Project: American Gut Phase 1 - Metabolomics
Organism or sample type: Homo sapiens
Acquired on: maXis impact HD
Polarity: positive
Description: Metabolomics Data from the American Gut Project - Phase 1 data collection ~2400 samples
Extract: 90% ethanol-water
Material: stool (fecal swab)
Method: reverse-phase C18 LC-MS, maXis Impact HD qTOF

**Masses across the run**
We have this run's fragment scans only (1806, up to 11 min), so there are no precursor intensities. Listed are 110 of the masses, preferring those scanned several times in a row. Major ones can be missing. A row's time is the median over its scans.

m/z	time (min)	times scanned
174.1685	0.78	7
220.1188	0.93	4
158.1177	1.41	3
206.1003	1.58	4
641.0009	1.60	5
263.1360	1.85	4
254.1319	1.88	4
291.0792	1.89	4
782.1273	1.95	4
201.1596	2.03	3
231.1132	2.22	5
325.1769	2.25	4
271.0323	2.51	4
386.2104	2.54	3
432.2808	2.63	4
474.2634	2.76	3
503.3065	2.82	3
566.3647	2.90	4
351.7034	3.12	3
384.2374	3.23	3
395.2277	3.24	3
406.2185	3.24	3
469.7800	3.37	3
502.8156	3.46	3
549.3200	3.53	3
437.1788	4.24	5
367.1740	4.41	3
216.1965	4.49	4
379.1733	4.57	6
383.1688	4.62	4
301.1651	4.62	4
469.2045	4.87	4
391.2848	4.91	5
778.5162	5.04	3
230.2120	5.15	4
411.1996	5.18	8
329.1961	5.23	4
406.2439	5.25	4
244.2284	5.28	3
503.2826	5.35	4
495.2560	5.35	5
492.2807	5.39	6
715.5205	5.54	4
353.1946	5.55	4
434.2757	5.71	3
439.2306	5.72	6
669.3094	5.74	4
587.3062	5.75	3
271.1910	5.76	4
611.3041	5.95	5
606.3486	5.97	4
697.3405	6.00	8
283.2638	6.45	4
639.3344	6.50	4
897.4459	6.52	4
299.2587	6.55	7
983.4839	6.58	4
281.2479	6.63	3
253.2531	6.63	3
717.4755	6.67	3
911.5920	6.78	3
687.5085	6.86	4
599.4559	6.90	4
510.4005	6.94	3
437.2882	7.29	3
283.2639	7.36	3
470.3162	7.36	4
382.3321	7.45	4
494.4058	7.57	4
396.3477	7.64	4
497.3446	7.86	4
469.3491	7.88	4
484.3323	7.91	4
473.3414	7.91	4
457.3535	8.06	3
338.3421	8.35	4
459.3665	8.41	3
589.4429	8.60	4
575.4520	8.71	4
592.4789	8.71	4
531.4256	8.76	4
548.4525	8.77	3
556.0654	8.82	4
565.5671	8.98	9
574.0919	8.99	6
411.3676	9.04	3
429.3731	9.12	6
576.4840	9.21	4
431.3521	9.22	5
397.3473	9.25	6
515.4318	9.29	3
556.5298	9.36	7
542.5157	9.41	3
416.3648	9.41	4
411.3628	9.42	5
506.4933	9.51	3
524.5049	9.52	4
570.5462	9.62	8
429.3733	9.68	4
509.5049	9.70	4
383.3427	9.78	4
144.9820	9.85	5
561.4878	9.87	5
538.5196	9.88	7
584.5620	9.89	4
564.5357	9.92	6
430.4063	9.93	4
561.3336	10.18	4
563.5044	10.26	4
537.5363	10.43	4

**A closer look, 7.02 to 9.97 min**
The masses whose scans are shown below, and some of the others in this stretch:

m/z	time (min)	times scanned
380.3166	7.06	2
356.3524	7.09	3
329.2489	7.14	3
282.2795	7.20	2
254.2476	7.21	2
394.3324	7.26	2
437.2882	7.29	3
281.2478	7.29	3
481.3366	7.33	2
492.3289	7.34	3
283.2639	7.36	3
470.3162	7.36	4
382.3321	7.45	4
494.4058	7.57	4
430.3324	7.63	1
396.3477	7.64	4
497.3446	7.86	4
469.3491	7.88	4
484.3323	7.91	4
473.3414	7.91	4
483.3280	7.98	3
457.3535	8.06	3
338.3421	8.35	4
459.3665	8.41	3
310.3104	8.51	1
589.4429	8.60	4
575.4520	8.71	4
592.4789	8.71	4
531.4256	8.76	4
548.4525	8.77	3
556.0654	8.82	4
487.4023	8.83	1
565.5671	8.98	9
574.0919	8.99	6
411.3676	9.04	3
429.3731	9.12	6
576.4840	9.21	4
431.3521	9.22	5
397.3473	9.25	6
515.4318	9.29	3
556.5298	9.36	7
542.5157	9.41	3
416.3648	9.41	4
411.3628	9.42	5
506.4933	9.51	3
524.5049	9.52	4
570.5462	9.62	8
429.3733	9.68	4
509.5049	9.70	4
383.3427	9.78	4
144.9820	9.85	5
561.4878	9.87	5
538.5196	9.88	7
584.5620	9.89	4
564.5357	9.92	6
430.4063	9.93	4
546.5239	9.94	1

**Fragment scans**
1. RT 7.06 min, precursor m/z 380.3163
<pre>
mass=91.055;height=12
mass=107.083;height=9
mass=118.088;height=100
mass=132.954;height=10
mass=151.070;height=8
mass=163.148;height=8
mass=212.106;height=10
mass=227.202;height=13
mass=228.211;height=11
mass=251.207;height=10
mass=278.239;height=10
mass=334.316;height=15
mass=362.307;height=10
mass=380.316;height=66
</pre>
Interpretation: Composition C23H42NO3+; not identified further.

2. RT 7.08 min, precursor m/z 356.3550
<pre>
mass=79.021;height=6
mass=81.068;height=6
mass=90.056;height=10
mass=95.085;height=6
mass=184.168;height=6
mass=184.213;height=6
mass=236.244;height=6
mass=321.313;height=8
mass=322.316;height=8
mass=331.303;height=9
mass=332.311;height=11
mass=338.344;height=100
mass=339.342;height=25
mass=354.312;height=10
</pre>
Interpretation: Mass differences fit H2O to 338.344. Fragments with one fitting formula: 95.085 C7H11+, 90.056 C3H8NO2+. Formula: undetermined. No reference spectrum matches.

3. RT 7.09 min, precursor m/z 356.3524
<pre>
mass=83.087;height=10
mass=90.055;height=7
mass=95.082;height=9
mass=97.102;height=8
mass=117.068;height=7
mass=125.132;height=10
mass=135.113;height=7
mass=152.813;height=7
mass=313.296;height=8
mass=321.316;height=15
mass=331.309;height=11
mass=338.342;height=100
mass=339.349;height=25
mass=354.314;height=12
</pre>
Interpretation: Likely formula C22H45NO2 ([M+H]+, ion C22H46NO2+). Confidence 0.82.
Peaks: 90.055 = C3H8NO2+; 97.102 = C7H13+; 321.316 = C22H41O+ (H2O + NH3 lost); 338.342 = C22H44NO+ (H2O lost)

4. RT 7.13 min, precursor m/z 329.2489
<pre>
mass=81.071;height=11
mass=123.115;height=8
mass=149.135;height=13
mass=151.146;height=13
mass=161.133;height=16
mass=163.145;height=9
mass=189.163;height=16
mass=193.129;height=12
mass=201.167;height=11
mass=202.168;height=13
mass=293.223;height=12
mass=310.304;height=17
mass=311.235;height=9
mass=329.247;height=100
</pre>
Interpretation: Composition C22H33O2+; not identified further. This scan alone may not settle the call.

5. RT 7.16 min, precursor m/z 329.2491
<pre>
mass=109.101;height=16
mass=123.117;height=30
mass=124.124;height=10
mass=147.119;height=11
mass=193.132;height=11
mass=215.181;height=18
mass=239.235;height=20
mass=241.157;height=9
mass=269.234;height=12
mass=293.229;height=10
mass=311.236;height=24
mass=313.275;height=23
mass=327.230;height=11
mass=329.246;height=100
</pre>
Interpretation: Composition C22H33O2+; not identified further. This scan alone may not settle the call.

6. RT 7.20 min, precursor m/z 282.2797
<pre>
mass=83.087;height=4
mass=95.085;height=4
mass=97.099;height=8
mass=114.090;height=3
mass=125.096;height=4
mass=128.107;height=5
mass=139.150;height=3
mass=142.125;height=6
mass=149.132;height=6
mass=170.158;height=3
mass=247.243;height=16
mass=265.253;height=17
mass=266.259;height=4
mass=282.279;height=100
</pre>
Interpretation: Likely formula C18H35NO ([M+H]+, ion C18H36NO+).

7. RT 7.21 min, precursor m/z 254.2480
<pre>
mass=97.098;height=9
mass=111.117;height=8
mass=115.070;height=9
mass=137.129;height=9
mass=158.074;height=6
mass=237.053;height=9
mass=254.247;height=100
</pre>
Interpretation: Ion formula probably C16H32NO+. This ion alone may not settle the call.

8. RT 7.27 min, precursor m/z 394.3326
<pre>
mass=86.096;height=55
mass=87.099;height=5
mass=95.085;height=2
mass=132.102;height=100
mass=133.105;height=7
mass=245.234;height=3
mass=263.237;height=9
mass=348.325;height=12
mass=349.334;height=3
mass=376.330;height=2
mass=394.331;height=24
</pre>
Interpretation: A weak lead: FA 18:2 amide of leucine, C24H43NO3, [M+H]+. Confidence 0.65.
Peaks: 86.096 = C5H12N+; 132.102 = C6H14NO2+; 263.237 = C18H31O+; 348.325 = C23H42NO+ (CH2O2 lost); 394.331 = C24H44NO3+ (precursor)

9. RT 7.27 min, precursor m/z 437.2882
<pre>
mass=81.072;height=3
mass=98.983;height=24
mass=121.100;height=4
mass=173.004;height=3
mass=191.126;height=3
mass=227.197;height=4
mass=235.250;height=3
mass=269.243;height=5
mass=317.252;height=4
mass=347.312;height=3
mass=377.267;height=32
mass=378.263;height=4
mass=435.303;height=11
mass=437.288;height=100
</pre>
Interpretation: Ion formula probably C23H42NaO6+. This scan alone may not settle the call.

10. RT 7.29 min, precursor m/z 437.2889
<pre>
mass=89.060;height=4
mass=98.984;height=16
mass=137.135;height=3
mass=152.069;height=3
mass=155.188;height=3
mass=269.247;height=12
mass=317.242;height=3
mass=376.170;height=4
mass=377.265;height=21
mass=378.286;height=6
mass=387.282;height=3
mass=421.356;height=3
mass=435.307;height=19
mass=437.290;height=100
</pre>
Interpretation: Ion formula probably C23H42NaO6+. This scan alone may not settle the call. Confidence 0.80.
Peaks: 269.247 = C17H33O2+; 377.265 = C21H38NaO4+ (C2H4O2 lost); 437.290 = C23H42NaO6+ (precursor)

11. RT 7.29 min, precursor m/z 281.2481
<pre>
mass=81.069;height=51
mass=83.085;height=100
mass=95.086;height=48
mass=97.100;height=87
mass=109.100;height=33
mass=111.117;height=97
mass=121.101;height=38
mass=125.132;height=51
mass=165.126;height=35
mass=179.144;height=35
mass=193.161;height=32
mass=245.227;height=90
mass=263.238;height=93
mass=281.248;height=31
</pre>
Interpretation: Likely formula C18H32O2 ([M+H]+, ion C18H33O2+). Confidence 0.83. Likely class: Fatty Acyls.
Peaks: 81.069 = C6H9+; 83.085 = C6H11+; 95.086 = C7H11+; 97.100 = C7H13+; 111.117 = C8H15+; 121.101 = C9H13+; 125.132 = C9H17+; 179.144 = C12H19O+; 245.227 = C18H29+ (2 H2O lost); 263.238 = C18H31O+ (H2O lost); 281.248 = C18H33O2+ (precursor)

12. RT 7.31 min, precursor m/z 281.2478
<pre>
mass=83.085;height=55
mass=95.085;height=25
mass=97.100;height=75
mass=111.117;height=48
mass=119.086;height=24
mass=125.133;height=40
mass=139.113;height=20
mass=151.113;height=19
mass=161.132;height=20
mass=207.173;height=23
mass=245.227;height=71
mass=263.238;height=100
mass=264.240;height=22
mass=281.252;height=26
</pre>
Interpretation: Likely formula C18H32O2 ([M+H]+, ion C18H33O2+). Confidence 0.81. Likely class: Fatty Acyls.
Peaks: 83.085 = C6H11+; 95.085 = C7H11+; 97.100 = C7H13+; 111.117 = C8H15+; 119.086 = C9H11+; 125.133 = C9H17+; 245.227 = C18H29+ (2 H2O lost); 263.238 = C18H31O+ (H2O lost)

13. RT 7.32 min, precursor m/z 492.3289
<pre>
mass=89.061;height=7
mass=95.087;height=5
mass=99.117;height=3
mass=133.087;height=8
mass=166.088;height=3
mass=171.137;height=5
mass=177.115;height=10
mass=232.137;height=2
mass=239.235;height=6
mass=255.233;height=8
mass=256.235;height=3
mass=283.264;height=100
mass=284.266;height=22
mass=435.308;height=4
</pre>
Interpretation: Ion formula probably C28H46NO6+. This scan alone may not settle the call. Confidence 0.72.
Peaks: 255.233 = C16H31O2+; 283.264 = C18H35O2+

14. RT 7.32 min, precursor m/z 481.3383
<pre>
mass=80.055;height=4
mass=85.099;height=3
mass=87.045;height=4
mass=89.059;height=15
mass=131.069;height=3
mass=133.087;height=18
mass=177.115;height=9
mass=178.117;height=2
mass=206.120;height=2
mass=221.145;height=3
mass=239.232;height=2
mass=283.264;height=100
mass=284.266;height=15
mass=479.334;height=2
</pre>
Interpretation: Fragments with one fitting formula: 133.087 C6H13O3+, 89.059 C4H9O2+. Possible markers: 133.087 (polyethylene glycol unit), 89.059 (polyethylene glycol unit). Formula: undetermined. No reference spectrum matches.

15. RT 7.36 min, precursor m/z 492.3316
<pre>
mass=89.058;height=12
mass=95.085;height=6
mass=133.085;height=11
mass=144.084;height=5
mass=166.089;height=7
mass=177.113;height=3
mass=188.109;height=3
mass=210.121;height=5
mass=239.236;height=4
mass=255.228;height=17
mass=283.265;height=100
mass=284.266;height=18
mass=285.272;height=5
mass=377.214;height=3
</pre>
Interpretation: Ion formula probably C28H46NO6+. This scan alone may not settle the call. Confidence 0.84.
Peaks: 95.085 = C7H11+; 283.265 = C18H35O2+

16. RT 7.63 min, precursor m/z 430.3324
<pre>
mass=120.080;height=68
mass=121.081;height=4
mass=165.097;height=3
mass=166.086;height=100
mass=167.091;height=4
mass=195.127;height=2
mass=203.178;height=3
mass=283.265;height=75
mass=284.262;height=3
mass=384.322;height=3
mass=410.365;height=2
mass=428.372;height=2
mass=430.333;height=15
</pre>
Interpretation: Tentative: FA 18:1 amide of phenylalanine (C27H43NO3, [M+H]+).
Peaks: 120.080 = C8H10N+; 166.086 = C9H12NO2+; 430.333 = C27H44NO3+ (precursor)

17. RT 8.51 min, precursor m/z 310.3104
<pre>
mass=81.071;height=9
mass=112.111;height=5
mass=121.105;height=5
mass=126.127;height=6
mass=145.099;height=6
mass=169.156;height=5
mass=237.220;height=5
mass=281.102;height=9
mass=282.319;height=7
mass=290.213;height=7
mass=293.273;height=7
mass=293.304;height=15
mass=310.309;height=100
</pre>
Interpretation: Ion formula probably C20H40NO+. This scan alone may not settle the call.

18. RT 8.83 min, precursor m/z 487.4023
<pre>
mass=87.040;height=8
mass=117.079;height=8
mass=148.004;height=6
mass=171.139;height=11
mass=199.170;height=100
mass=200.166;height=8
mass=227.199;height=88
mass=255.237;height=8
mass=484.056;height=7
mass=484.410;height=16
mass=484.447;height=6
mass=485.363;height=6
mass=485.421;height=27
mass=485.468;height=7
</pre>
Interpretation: Ion formula probably C28H55O6+. This scan alone may not settle the call. Confidence 0.75.
Peaks: 199.170 = C12H23O2+; 227.199 = C14H27O2+

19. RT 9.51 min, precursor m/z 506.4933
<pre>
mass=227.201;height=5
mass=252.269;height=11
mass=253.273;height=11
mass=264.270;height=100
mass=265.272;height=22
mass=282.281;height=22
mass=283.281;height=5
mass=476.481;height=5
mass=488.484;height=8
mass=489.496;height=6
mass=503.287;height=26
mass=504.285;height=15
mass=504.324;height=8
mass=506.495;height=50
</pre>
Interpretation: Composition C33H64NO2+; not identified further. Confidence 0.99.
Peaks: 227.201 = C14H27O2+; 252.269 = C17H34N+; 264.270 = C18H34N+; 282.281 = C18H36NO+; 476.481 = C32H62NO+ (CH2O lost); 488.484 = C33H62NO+ (H2O lost); 506.495 = C33H64NO2+ (precursor)

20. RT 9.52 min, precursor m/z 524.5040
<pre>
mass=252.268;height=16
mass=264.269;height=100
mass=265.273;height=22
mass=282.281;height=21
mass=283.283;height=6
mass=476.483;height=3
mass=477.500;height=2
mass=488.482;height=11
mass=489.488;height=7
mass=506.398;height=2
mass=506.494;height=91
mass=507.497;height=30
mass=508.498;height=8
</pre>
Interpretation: Lipid: Cer 18:1;O2/15:0 (C33H65NO3, [M+H]+).
Peaks: 252.268 = C17H34N+; 264.269 = C18H34N+; 282.281 = C18H36NO+; 488.482 = C33H62NO+ (2 H2O lost); 506.494 = C33H64NO2+ (H2O lost)

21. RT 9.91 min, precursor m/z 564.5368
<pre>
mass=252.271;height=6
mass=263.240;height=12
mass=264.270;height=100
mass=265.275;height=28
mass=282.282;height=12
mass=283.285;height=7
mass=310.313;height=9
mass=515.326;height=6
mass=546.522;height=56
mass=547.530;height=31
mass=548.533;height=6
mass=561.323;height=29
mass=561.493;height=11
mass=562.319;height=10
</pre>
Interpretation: Lipid: Cer 18:1;O2/18:1 (C36H69NO3, [M+H]+). Double-bond positions are not determined.
Peaks: 264.270 = C18H34N+; 546.522 = C36H68NO2+ (H2O lost)

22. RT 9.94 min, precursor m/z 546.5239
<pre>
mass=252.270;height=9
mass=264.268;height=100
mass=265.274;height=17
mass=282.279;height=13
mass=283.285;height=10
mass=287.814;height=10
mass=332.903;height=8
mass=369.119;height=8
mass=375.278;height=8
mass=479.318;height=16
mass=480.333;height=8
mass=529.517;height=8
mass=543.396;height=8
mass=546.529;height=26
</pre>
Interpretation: Comes out with scan 21, and the two masses fit one molecule, C36H69NO3, as [M+H]+ there and [M+H-H2O]+ here. That would make the ion C36H68NO2+.
Peaks: 252.270 = C17H34N+; 264.268 = C18H34N+; 282.279 = C18H36NO+; 546.529 = C36H68NO2+ (precursor)

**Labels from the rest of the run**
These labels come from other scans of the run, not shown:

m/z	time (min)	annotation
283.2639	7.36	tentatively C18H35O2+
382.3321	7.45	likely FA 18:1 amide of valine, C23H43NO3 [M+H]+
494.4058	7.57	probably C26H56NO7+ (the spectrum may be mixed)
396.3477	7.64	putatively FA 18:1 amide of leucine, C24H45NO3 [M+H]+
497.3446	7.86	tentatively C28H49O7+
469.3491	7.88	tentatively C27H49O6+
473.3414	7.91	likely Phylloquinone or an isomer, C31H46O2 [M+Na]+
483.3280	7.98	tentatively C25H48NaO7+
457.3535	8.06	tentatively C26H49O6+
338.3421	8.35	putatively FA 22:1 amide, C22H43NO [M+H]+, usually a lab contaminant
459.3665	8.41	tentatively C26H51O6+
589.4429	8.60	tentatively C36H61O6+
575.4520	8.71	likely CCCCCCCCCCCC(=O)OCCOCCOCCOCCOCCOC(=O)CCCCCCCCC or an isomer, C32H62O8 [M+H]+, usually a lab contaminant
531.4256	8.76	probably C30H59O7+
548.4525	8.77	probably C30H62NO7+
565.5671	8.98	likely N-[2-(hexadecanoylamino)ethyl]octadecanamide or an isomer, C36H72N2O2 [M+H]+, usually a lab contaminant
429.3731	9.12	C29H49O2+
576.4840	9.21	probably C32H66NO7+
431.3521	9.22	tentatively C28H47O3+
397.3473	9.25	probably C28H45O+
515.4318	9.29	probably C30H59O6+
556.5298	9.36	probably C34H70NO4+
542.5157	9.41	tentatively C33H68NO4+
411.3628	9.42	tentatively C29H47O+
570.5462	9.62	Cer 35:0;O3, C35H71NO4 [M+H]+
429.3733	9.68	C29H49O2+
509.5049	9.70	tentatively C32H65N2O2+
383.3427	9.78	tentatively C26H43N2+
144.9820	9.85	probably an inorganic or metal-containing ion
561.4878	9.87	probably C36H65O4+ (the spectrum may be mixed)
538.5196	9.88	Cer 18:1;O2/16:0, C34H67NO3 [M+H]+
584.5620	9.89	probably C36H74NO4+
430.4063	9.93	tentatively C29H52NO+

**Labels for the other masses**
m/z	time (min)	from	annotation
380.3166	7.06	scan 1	probably C23H42NO3+
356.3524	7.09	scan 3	probably C22H45NO2 [M+H]+
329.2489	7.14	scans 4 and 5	probably C22H33O2+
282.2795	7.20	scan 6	probably C18H35NO [M+H]+
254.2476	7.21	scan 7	tentatively C16H32NO+
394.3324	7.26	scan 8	tentatively FA 18:2 amide of leucine, C24H43NO3 [M+H]+
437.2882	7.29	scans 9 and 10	tentatively C23H42NaO6+
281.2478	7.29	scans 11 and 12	probably C18H32O2 [M+H]+
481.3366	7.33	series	likely a PEG-type polymer or detergent, in a series with steps of C2H4O
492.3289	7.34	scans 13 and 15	tentatively C28H46NO6+
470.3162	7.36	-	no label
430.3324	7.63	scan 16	tentatively FA 18:1 amide of phenylalanine or an isomer, C27H43NO3 [M+H]+
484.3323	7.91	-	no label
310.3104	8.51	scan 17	tentatively C20H40NO+
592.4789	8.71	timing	probably [M+NH4]+ of the molecule that gives 575.4520 (C32H62O8), usually a lab contaminant
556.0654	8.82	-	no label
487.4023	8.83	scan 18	tentatively C28H55O6+
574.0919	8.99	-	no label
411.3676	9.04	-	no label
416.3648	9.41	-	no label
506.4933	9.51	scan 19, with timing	probably [M+H-H2O]+ of the molecule that gives 524.5049 (Cer 18:1;O2/15:0)
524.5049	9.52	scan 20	Cer 18:1;O2/15:0, C33H65NO3 [M+H]+
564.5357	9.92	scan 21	Cer 18:1;O2/18:1, C36H69NO3 [M+H]+
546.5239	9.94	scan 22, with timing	probably [M+H-H2O]+ of the molecule that gives 564.5357 (Cer 18:1;O2/18:1)

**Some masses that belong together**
- At 8.71 min, 2 masses probably come from one molecule, likely CCCCCCCCCCCC(=O)OCCOCCOCCOCCOCCOC(=O)CCCCCCCCC or an isomer (C32H62O8), usually a lab contaminant: 575.4520 [M+H]+ and 592.4789 [M+NH4]+.
- At 9.52 min, 2 masses probably come from one molecule, Cer 18:1;O2/15:0 (C33H65NO3): 524.5049 [M+H]+ and 506.4933 [M+H-H2O]+.
- At 9.92 min, 2 masses probably come from one molecule, Cer 18:1;O2/18:1 (C36H69NO3): 564.5357 [M+H]+ and 546.5239 [M+H-H2O]+.